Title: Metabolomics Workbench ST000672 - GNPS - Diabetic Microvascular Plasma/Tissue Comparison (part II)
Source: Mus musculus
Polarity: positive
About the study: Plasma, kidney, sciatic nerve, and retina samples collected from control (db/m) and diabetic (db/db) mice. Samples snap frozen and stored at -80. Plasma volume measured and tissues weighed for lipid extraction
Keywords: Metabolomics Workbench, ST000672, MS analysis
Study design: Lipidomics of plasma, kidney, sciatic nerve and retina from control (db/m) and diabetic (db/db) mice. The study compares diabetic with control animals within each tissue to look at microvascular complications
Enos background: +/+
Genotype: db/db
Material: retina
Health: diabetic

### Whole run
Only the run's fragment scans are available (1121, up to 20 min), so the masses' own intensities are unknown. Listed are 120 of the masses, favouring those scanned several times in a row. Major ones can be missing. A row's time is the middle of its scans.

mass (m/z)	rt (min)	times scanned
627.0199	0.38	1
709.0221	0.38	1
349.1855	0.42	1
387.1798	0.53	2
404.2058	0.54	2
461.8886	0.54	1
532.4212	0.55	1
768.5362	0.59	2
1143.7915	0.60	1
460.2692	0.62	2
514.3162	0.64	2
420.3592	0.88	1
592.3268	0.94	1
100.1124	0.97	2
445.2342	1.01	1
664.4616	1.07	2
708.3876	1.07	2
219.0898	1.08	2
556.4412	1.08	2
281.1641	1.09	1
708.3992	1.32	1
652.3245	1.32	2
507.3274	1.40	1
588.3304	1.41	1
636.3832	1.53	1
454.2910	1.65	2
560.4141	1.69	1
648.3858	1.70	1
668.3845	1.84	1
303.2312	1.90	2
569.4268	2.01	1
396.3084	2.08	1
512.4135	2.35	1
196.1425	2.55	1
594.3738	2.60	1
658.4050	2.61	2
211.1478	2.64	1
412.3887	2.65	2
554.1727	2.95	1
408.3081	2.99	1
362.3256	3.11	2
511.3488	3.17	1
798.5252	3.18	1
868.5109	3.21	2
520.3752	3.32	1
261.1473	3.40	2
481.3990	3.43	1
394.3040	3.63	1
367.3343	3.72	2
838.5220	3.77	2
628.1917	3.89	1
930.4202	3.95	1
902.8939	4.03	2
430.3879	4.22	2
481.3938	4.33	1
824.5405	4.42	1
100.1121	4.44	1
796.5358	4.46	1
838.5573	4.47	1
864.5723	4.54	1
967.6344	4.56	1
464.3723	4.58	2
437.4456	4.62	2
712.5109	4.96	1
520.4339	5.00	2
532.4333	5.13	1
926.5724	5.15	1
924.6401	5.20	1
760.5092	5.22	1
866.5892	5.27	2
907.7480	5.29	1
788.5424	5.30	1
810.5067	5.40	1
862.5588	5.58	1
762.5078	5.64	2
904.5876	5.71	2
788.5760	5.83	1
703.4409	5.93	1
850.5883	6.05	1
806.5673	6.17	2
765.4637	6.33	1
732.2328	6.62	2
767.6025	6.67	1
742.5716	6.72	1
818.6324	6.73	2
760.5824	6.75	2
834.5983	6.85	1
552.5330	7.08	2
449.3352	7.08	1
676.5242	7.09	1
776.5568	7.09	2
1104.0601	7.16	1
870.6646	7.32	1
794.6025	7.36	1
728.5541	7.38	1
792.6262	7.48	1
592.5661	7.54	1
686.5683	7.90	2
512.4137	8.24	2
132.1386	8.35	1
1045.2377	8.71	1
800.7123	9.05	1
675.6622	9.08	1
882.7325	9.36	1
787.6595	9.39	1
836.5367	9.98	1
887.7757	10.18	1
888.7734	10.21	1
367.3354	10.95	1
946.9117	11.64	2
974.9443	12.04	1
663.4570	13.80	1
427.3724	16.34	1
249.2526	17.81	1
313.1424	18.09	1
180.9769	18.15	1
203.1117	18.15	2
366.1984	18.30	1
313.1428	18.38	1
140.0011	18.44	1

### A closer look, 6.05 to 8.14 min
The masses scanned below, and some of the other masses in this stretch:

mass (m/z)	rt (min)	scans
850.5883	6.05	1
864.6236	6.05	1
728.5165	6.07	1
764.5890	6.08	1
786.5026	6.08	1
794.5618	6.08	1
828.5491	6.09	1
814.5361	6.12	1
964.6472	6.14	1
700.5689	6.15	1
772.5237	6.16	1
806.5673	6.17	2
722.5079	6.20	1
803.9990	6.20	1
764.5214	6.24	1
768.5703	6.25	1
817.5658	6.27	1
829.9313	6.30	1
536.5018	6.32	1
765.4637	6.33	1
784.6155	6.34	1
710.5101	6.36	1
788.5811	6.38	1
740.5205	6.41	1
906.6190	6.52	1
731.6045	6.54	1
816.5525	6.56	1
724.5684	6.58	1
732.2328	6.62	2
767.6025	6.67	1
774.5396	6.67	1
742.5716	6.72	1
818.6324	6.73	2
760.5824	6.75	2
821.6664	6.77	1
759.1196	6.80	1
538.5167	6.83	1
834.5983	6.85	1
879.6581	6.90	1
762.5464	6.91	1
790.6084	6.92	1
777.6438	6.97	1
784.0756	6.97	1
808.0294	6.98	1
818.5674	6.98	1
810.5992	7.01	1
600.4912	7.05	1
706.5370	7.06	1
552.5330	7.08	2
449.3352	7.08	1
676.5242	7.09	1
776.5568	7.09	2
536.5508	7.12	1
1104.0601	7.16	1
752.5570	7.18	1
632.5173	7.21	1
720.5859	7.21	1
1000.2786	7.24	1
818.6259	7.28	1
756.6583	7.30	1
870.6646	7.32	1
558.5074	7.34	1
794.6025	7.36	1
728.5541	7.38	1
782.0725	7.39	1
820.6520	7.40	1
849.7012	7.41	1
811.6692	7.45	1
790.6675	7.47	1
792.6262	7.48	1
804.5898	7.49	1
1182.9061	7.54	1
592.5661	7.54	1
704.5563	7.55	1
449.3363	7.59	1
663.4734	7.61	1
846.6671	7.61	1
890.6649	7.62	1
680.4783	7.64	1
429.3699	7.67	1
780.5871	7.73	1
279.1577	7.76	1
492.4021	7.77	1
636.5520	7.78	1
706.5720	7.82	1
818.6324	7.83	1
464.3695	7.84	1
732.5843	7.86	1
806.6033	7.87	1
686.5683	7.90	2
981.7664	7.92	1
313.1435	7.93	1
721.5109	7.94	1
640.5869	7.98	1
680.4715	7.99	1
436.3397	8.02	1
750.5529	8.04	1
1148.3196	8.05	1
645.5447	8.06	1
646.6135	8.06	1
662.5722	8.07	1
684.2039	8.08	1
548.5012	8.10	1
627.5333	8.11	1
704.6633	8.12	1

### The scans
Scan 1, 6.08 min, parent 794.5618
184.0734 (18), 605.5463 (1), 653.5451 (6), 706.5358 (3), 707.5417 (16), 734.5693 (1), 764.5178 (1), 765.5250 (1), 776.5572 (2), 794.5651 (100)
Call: Ion formula C45H81NO8P+; adduct and structure open.
Peak assignments:
  m/z 184.0734 C5H15NO4P+
  m/z 764.5178 C43H75NO8P+ (loss of C2H6)
  m/z 776.5572 C45H79NO7P+ (loss of H2O)
  m/z 794.5651 C45H81NO8P+ (precursor)

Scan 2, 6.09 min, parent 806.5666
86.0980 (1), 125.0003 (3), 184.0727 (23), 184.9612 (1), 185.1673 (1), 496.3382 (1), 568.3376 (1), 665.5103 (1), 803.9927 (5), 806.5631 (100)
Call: Lipid: PC 38:6 (C46H80NO8P, [M+H]+).
Peak assignments:
  m/z 125.0003 C2H6O4P+
  m/z 184.0727 C5H15NO4P+
  m/z 496.3382 C24H51NO7P+
  m/z 806.5631 C46H81NO8P+ (precursor)

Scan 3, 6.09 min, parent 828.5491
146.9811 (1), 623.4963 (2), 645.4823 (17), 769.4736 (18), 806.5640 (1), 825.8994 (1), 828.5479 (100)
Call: C46H80NNaO8P+; most likely C46H80NO8P as [M+Na]+. No structure assigned.
Peak assignments:
  m/z 146.9811 C2H5NaO4P+
  m/z 769.4736 C43H71NaO8P+ (loss of C3H9N)
  m/z 828.5479 C46H80NNaO8P+ (precursor)

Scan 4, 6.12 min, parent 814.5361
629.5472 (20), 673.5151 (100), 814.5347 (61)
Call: Fragments are those of a phosphatidylethanolamine. Mass fits PE 42:9, C47H76NO8P, as [M+H]+.
Peak assignments:
  m/z 629.5472 C41H73O4+
  m/z 814.5347 C47H77NO8P+ (precursor)

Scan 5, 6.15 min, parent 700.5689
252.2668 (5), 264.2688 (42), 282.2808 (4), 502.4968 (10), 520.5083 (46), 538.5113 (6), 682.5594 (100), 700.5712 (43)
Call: Level 3: HexCer 18:1;O2/16:0 | C40H77NO8 | [M+H]+. Double-bond positions are not determined.
Peak assignments:
  m/z 252.2668 C17H34N+
  m/z 264.2688 C18H34N+
  m/z 282.2808 C18H36NO+
  m/z 502.4968 C34H64NO+
  m/z 520.5083 C34H66NO2+
  m/z 682.5594 C40H76NO7+ (loss of H2O)
  m/z 700.5712 C40H78NO8+ (precursor)

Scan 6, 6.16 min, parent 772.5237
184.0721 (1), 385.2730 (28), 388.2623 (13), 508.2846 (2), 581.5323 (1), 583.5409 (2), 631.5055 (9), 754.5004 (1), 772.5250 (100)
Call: Ion formula C45H75NO7P+; adduct and structure open. Likely class: Glycerophospholipids.
Peak assignments:
  m/z 184.0721 C5H15NO4P+
  m/z 508.2846 C27H43NO6P+
  m/z 772.5250 C45H75NO7P+ (precursor)

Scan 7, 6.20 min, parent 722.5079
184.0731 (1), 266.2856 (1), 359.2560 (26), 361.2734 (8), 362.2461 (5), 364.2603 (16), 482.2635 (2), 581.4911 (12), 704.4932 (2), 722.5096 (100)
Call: Ion formula C41H73NO7P+; adduct and structure open.
Peak assignments:
  m/z 184.0731 C5H15NO4P+
  m/z 266.2856 C18H36N+
  m/z 359.2560 C23H35O3+
  m/z 361.2734 C23H37O3+
  m/z 364.2603 C18H39NO4P+
  m/z 482.2635 C25H41NO6P+
  m/z 722.5096 C41H73NO7P+ (precursor)

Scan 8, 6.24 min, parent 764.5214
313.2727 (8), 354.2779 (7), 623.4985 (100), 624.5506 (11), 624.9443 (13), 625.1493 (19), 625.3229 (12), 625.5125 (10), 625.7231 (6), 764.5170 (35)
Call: Level 3: PE 38:6 | C43H74NO8P | [M+H]+.
Peak assignments:
  m/z 313.2727 C19H37O3+
  m/z 764.5170 C43H75NO8P+ (precursor)

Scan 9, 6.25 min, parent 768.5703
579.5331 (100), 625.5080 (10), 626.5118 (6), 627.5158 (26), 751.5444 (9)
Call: [M+NH4]+ of PG 34:0, C40H79O10P (rule-based lipid annotation). Only the total of carbons and double bonds is known.
Peak assignments:
  m/z 579.5331 C37H71O4+
  m/z 625.5080 C37H69O7+
  m/z 626.5118 C33H73NO7P+
  m/z 751.5444 C40H80O10P+ (loss of NH3)

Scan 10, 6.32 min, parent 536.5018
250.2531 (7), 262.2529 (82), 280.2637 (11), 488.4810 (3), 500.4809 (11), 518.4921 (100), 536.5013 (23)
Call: C34H66NO3+; most likely C34H65NO3 as [M+H]+. No structure assigned.
Peak assignments:
  m/z 250.2531 C17H32N+
  m/z 262.2529 C18H32N+
  m/z 280.2637 C18H34NO+
  m/z 500.4809 C34H62NO+ (loss of 2 H2O)
  m/z 518.4921 C34H64NO2+ (loss of H2O)
  m/z 536.5013 C34H66NO3+ (precursor)

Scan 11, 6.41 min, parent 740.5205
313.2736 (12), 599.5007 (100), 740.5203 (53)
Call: Ion formula C41H75NO8P+; adduct and structure open. Likely class: Glycerophospholipids.
Peak assignments:
  m/z 313.2736 C19H37O3+
  m/z 599.5007 C39H67O4+
  m/z 740.5203 C41H75NO8P+ (precursor)

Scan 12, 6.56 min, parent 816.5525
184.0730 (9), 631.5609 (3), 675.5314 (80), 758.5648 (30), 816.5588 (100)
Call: Formula only (level 4): ion C47H79NO8P+; adduct uncertain.
Peak assignments:
  m/z 184.0730 C5H15NO4P+
  m/z 816.5588 C47H79NO8P+ (precursor)

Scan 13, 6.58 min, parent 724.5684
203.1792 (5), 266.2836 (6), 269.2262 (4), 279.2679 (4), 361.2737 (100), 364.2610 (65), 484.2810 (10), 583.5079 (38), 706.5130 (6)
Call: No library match. Ranked ion formulas (unconfirmed): C42H78NO8+, score 0.47.

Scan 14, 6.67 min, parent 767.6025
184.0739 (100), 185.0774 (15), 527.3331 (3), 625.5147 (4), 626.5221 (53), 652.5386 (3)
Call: Best ion formula, uncertain: C42H85N2NaO6P+. Another ion of the same compound would help confirm this.
Peak assignments:
  m/z 626.5221 C35H74NNaO4P+

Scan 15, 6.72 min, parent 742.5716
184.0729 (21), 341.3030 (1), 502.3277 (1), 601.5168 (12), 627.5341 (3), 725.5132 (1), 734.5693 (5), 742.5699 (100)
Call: Lipid: PC O-34:3 (C42H80NO7P, [M+H]+).
Peak assignments:
  m/z 184.0729 C5H15NO4P+
  m/z 601.5168 C39H69O4+
  m/z 627.5341 C41H71O4+
  m/z 742.5699 C42H81NO7P+ (precursor)

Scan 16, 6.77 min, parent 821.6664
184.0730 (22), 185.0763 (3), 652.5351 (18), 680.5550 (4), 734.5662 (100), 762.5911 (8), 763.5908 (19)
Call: Ion formula C45H94N2O8P+; adduct and structure open.
Peak assignments:
  m/z 184.0730 C5H15NO4P+
  m/z 734.5662 C40H81NO8P+ (loss of C5H13N)
  m/z 763.5908 C41H84N2O8P+ (loss of C4H10)

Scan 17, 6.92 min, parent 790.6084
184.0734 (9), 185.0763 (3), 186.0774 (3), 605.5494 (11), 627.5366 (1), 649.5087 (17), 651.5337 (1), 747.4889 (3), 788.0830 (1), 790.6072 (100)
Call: Best ion formula, uncertain: C45H86NNaO6P+. Another ion of the same compound would help confirm this.

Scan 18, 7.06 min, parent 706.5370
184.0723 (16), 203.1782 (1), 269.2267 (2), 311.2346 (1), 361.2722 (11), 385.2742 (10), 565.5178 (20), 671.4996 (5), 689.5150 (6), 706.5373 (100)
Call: Ion formula C38H77NO8P+; adduct and structure open. Likely class: Glycerophospholipids.
Peak assignments:
  m/z 184.0723 C5H15NO4P+
  m/z 203.1782 C15H23+
  m/z 269.2267 C20H29+
  m/z 311.2346 C15H36O4P+
  m/z 361.2722 C23H37O3+
  m/z 565.5178 C36H69O4+
  m/z 671.4996 C38H72O7P+ (loss of H2O + NH3)
  m/z 689.5150 C38H74O8P+ (loss of NH3)
  m/z 706.5373 C38H77NO8P+ (precursor)

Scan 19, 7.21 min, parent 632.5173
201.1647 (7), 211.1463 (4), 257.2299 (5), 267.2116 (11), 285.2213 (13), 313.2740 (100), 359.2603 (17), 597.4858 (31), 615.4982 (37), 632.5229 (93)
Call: Best ion formula, uncertain: C39H70NO5+.
Peak assignments:
  m/z 201.1647 C15H21+
  m/z 267.2116 C20H27+
  m/z 285.2213 C20H29O+
  m/z 313.2740 C19H37O3+
  m/z 359.2603 C23H35O3+
  m/z 597.4858 C39H65O4+ (loss of H2O + NH3)
  m/z 615.4982 C39H67O5+ (loss of NH3)
  m/z 632.5229 C39H70NO5+ (precursor)

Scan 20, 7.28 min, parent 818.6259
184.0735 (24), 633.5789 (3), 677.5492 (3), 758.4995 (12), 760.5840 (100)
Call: Tentatively the lipid SM 43:7;O2 (C48H85N2O6P, [M+H]+). What was isolated is the M+1 isotope of that ion.

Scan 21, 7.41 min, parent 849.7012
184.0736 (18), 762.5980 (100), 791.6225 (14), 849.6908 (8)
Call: Ion formula C47H98N2O8P+; adduct and structure open.
Peak assignments:
  m/z 184.0736 C5H15NO4P+
  m/z 762.5980 C42H85NO8P+ (loss of C5H13N)
  m/z 791.6225 C43H88N2O8P+ (loss of C4H10)

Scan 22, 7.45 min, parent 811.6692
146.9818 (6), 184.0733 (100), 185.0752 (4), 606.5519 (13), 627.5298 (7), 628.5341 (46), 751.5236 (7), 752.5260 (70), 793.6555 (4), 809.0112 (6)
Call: [M+H]+ of SM 42:3;O2, C47H91N2O6P.
Peak assignments:
  m/z 184.0733 C5H15NO4P+
  m/z 793.6555 C47H90N2O5P+ (loss of H2O)

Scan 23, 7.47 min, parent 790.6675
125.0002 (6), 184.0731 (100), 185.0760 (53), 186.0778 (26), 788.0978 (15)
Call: [M+H]+ of PC O-37:0, C45H92NO7P (rule-based lipid annotation).
Peak assignments:
  m/z 125.0002 C2H6O4P+
  m/z 184.0731 C5H15NO4P+

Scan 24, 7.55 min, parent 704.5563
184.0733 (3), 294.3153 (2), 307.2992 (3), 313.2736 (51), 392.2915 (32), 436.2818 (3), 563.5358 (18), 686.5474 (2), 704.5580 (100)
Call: Ion formula C39H79NO7P+; adduct and structure open.
Peak assignments:
  m/z 184.0733 C5H15NO4P+
  m/z 294.3153 C20H40N+
  m/z 307.2992 C21H39O+
  m/z 313.2736 C19H37O3+
  m/z 392.2915 C20H43NO4P+
  m/z 436.2818 C21H43NO6P+
  m/z 563.5358 C37H71O3+
  m/z 686.5474 C39H77NO6P+ (loss of H2O)
  m/z 704.5580 C39H79NO7P+ (precursor)

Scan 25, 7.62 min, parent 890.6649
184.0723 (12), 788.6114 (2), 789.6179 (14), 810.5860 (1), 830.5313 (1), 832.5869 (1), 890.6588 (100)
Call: Level 3: PC 44:6 | C52H92NO8P | [M+H]+.
Peak assignments:
  m/z 184.0723 C5H15NO4P+
  m/z 789.6179 C48H86O6P+
  m/z 832.5869 C48H83NO8P+ (loss of C4H10)
  m/z 890.6588 C52H93NO8P+ (precursor)

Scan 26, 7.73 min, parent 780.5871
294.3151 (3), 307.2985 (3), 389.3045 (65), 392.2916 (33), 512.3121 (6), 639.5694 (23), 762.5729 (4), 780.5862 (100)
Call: Tentatively the lipid PE O-40:5 (C45H82NO7P, [M+H]+).
Peak assignments:
  m/z 294.3151 C20H40N+
  m/z 307.2985 C21H39O+
  m/z 389.3045 C25H41O3+
  m/z 392.2916 C20H43NO4P+
  m/z 512.3121 C27H47NO6P+
  m/z 639.5694 C43H75O3+
  m/z 780.5862 C45H83NO7P+ (precursor)

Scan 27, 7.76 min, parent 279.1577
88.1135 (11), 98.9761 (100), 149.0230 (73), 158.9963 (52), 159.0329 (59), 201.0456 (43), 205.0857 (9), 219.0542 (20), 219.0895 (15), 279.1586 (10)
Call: Reads as calcium adduct ion (CaC10H27N2O4+).

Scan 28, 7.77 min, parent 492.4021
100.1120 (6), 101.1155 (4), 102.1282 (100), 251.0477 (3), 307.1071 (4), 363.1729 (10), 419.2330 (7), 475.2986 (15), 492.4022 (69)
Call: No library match. Ranked ion formulas (unconfirmed): C30H54NO4+, score 0.35. Small ions: 102.1282 C6H16N+, 100.1120 C6H14N+.

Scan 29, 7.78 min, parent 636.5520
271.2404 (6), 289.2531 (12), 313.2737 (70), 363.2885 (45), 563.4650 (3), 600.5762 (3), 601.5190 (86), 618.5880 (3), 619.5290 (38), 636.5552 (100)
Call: DG 16:0_20:3, C39H70O5, [M+NH4]+; diacylglycerol by its class-specific fragments.
Peak assignments:
  m/z 271.2404 C20H31+
  m/z 289.2531 C20H33O+
  m/z 313.2737 C19H37O3+
  m/z 363.2885 C23H39O3+
  m/z 601.5190 C39H69O4+ (loss of H2O + NH3)
  m/z 619.5290 C39H71O5+ (loss of NH3)
  m/z 636.5552 C39H74NO5+ (precursor)

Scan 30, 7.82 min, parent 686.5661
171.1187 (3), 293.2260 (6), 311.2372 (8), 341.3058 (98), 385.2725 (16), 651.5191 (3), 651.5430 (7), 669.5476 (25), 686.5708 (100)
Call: [M+NH4]+ of C43H72O5. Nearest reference: DG 18:0_22:6; the fit is partial.
Peak assignments:
  m/z 293.2260 C22H29+
  m/z 311.2372 C22H31O+
  m/z 341.3058 C21H41O3+
  m/z 385.2725 C25H37O3+
  m/z 669.5476 C43H73O5+ (loss of NH3)
  m/z 686.5708 C43H76NO5+ (precursor)

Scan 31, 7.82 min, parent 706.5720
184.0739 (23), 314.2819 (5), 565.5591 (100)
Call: Best ion formula, uncertain: C39H81NO7P+. This scan alone may not settle the call.
Peak assignments:
  m/z 184.0739 C5H15NO4P+
  m/z 565.5591 C37H73O3+

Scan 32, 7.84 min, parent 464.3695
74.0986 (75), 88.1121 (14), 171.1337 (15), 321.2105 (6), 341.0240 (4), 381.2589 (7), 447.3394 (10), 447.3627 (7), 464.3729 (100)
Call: Best ion formula, uncertain: C28H50NO4+. This scan alone may not settle the call.

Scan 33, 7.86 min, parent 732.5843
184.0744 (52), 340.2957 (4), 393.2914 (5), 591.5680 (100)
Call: Best ion formula, uncertain: C41H83NO7P+. Likely class: Glycerophospholipids.
Peak assignments:
  m/z 591.5680 C39H75O3+

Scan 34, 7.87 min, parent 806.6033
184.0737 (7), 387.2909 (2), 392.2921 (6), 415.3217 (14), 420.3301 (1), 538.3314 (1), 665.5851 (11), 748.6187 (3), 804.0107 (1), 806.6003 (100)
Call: Ion formula C47H85NO7P+; adduct and structure open. Likely class: Glycerophospholipids.
Peak assignments:
  m/z 184.0737 C5H15NO4P+
  m/z 387.2909 C25H39O3+
  m/z 415.3217 C27H43O3+
  m/z 538.3314 C29H49NO6P+
  m/z 806.6003 C47H85NO7P+ (precursor)

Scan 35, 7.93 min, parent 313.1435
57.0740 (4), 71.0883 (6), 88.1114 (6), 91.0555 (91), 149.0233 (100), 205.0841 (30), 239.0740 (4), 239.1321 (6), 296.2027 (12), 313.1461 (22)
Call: Ion formula C19H21O4+; adduct and structure open. This scan alone may not settle the call.

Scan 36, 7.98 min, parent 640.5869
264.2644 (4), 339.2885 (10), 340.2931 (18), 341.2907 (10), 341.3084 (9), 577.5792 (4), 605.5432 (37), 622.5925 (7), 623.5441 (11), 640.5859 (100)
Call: Ion formula C39H78NO5+; adduct and structure open.

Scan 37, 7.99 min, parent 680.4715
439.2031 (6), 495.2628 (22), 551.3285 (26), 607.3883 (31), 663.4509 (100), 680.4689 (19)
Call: Likely Tris(2,4-di-tert-butylphenyl)phosphate, CC(C)(C)c1ccc(OP(=O)(Oc2ccc(C(C)(C)C)cc2C(C)(C)C)Oc2ccc(C(C)(C)C)cc2C(C)(C)C)c(C(C)(C)C)c1 or a close isomer (C42H63O4P, [M+NH4]+). Likely class: Organic phosphoric acids and derivatives.
Peak assignments:
  m/z 439.2031 C26H32O4P+
  m/z 495.2628 C30H40O4P+
  m/z 551.3285 C34H48O4P+
  m/z 607.3883 C38H56O4P+ (loss of C4H11N)
  m/z 663.4509 C42H64O4P+ (loss of NH3)
Possible structures for C42H63O4P [M+NH4]+ (probability):
  Tris(2,4-di-tert-butylphenyl)phosphate, CC(C)(C)c1ccc(OP(=O)(Oc2ccc(C(C)(C)C)cc2C(C)(C)C)Oc2ccc(C(C)(C)C)cc2C(C)(C)C)c(C(C)(C)C)c1 (36%)
  tris(3,5-ditert-butylphenyl) phosphate, CC(C)(C)c1cc(OP(=O)(Oc2cc(C(C)(C)C)cc(C(C)(C)C)c2)Oc2cc(C(C)(C)C)cc(C(C)(C)C)c2)cc(C(C)(C)C)c1 (4%)
  none of these (60%)

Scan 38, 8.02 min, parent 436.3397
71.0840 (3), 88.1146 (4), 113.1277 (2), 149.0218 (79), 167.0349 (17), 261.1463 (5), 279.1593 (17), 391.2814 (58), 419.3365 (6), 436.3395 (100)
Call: Best ion formula, uncertain: C26H46NO4+. This scan alone may not settle the call.

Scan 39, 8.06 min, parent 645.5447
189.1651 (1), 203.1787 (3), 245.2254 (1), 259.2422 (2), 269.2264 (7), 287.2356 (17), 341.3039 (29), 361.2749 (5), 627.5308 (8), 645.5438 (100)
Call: Ion formula C41H73O5+; adduct and structure open. Likely class: Glycerolipids.
Peak assignments:
  m/z 189.1651 C14H21+
  m/z 203.1787 C15H23+
  m/z 259.2422 C19H31+
  m/z 269.2264 C20H29+
  m/z 287.2356 C20H31O+
  m/z 341.3039 C21H41O3+
  m/z 361.2749 C23H37O3+
  m/z 627.5308 C41H71O4+ (loss of H2O)
  m/z 645.5438 C41H73O5+ (precursor)

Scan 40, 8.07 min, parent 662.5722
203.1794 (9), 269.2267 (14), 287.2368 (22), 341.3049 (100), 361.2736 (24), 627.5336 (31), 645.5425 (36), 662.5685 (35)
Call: [M+NH4]+ of DG 18:0_20:4, C41H72O5 (rule-based lipid annotation).
Peak assignments:
  m/z 203.1794 C15H23+
  m/z 269.2267 C20H29+
  m/z 287.2368 C20H31O+
  m/z 341.3049 C21H41O3+
  m/z 361.2736 C23H37O3+
  m/z 627.5336 C41H71O4+ (loss of H2O + NH3)
  m/z 645.5425 C41H73O5+ (loss of NH3)
  m/z 662.5685 C41H76NO5+ (precursor)

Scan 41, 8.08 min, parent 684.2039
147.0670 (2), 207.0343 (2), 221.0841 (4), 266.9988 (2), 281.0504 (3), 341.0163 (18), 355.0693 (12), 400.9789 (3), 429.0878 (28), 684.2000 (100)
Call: Likely siloxane background ion.

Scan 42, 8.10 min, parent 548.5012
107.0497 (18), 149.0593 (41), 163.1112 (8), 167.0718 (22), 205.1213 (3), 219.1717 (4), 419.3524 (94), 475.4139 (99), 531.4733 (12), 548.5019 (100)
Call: Likely Irganox 1076, CCCCCCCCCCCCCCCCCCOC(=O)CCc1cc(C(C)(C)C)c(O)c(C(C)(C)C)c1 or a close isomer (C35H62O3, [M+NH4]+).
Peak assignments:
  m/z 107.0497 C7H7O+
  m/z 149.0593 C9H9O2+
  m/z 163.1112 C11H15O+
  m/z 419.3524 C27H47O3+
  m/z 475.4139 C31H55O3+ (loss of C4H11N)
  m/z 548.5019 C35H66NO3+ (precursor)
Possible structures for C35H62O3 [M+NH4]+ (probability):
  Irganox 1076, CCCCCCCCCCCCCCCCCCOC(=O)CCc1cc(C(C)(C)C)c(O)c(C(C)(C)C)c1 (39%)
  octadecyl 3-(2,3-ditert-butyl-4-hydroxyphenyl)propanoate, CCCCCCCCCCCCCCCCCCOC(=O)CCc1ccc(O)c(C(C)(C)C)c1C(C)(C)C (3%)
  none of these (58%)

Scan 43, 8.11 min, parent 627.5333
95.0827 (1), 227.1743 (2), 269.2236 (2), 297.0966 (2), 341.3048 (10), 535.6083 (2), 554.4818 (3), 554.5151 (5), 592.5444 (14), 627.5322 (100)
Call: Best ion formula, uncertain: C41H71O4+. This scan alone may not settle the call.

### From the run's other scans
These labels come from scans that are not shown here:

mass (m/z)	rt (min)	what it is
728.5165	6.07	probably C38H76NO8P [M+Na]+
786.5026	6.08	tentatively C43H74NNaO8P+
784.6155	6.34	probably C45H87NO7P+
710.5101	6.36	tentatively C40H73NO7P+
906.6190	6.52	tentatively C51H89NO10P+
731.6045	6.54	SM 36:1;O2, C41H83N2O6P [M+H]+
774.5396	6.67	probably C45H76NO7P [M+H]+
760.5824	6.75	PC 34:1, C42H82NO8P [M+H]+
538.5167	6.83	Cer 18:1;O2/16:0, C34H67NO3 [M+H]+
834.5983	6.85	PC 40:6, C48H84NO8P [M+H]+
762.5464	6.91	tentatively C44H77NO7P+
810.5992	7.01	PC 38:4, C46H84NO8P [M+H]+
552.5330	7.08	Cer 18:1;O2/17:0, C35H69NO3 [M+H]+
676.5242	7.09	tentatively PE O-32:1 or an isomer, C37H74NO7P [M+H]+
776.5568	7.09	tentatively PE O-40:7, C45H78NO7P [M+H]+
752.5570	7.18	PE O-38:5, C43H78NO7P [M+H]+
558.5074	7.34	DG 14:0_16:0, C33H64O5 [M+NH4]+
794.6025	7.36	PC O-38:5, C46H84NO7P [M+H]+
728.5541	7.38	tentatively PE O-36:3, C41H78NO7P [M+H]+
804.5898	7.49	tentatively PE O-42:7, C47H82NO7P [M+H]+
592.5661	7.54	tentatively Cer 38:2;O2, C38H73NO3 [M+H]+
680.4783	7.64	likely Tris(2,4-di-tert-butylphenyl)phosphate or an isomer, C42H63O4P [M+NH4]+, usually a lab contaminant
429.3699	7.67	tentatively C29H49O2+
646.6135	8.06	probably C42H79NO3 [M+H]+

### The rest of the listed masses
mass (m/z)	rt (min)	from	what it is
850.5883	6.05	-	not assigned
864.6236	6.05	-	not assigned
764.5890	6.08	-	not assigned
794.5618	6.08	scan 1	C45H81NO8P+
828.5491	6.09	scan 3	probably C46H80NO8P [M+Na]+
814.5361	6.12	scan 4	PE 42:9, C47H76NO8P [M+H]+
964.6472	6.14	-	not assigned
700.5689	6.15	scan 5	HexCer 18:1;O2/16:0, C40H77NO8 [M+H]+
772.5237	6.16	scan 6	C45H75NO7P+
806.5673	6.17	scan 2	PC 38:6, C46H80NO8P [M+H]+
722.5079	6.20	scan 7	C41H73NO7P+
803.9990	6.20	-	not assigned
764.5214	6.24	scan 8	PE 38:6, C43H74NO8P [M+H]+
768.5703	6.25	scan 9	PG 34:0 or its isomer BMP, C40H79O10P [M+NH4]+
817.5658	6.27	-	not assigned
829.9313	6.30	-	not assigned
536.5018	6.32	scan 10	probably C34H65NO3 [M+H]+
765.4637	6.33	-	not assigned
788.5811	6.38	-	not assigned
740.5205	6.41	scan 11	C41H75NO8P+
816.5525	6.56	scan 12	C47H79NO8P+
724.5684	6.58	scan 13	not assigned
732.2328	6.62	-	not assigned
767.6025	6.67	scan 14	tentatively C42H85N2NaO6P+
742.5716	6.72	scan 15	PC O-34:3, C42H80NO7P [M+H]+
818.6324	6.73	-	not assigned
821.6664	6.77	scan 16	C45H94N2O8P+
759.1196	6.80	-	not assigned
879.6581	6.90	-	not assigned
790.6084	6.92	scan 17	tentatively C45H86NNaO6P+
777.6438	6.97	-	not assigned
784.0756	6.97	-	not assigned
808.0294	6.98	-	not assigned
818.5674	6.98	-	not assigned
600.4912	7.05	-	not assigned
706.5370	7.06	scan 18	C38H77NO8P+
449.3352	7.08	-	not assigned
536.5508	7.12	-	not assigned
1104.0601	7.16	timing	probably [2M+H]+ of the molecule that gives 552.5330 (Cer 18:1;O2/17:0)
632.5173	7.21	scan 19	tentatively C39H70NO5+
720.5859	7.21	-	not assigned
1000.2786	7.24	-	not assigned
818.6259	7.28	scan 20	perhaps an isotope peak of C48H86N2O6P+
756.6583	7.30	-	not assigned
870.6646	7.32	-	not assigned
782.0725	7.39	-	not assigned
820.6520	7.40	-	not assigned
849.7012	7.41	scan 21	C47H98N2O8P+
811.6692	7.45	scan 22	SM 42:3;O2, C47H91N2O6P [M+H]+
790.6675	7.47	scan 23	PC O-37:0, C45H92NO7P [M+H]+
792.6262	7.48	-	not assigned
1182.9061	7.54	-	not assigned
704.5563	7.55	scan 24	C39H79NO7P+
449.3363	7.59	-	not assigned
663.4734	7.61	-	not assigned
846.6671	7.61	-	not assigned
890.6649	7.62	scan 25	PC 44:6, C52H92NO8P [M+H]+
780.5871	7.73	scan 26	tentatively PE O-40:5, C45H82NO7P [M+H]+
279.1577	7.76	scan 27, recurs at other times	probably a calcium adduct ion (perhaps background, or a peak's tail)
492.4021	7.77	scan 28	not assigned
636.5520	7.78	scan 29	DG 16:0_20:3, C39H70O5 [M+NH4]+
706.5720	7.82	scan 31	tentatively C39H81NO7P+
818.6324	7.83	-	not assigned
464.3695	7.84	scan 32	tentatively C28H50NO4+
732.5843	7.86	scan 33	tentatively C41H83NO7P+
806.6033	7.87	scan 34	C47H85NO7P+
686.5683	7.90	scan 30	tentatively DG 18:0_22:6 or an isomer, C43H72O5 [M+NH4]+
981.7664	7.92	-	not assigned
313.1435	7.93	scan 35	probably C19H21O4+
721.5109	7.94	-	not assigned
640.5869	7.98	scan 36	probably C39H78NO5+
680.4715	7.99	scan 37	likely Tris(2,4-di-tert-butylphenyl)phosphate or an isomer, C42H63O4P [M+NH4]+, usually a lab contaminant
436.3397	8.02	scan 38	tentatively C26H46NO4+
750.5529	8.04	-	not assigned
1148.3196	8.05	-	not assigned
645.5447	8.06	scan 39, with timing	probably [M+H]+ of the molecule that gives 662.5722 (DG 18:0_20:4)
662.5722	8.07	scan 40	DG 18:0_20:4, C41H72O5 [M+NH4]+
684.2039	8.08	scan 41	probably a siloxane background ion
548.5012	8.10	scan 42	likely Irganox 1076 or an isomer, C35H62O3 [M+NH4]+, usually a lab contaminant
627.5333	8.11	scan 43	tentatively C41H71O4+
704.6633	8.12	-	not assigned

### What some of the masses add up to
- At 7.08 min, 2 masses probably come from one molecule, Cer 18:1;O2/17:0 (C35H69NO3): 552.5330 [M+H]+ and 1104.0601 [2M+H]+.
- At 8.07 min, 2 masses probably come from one molecule, DG 18:0_20:4 (C41H72O5): 662.5722 [M+NH4]+ and 645.5447 [M+H]+.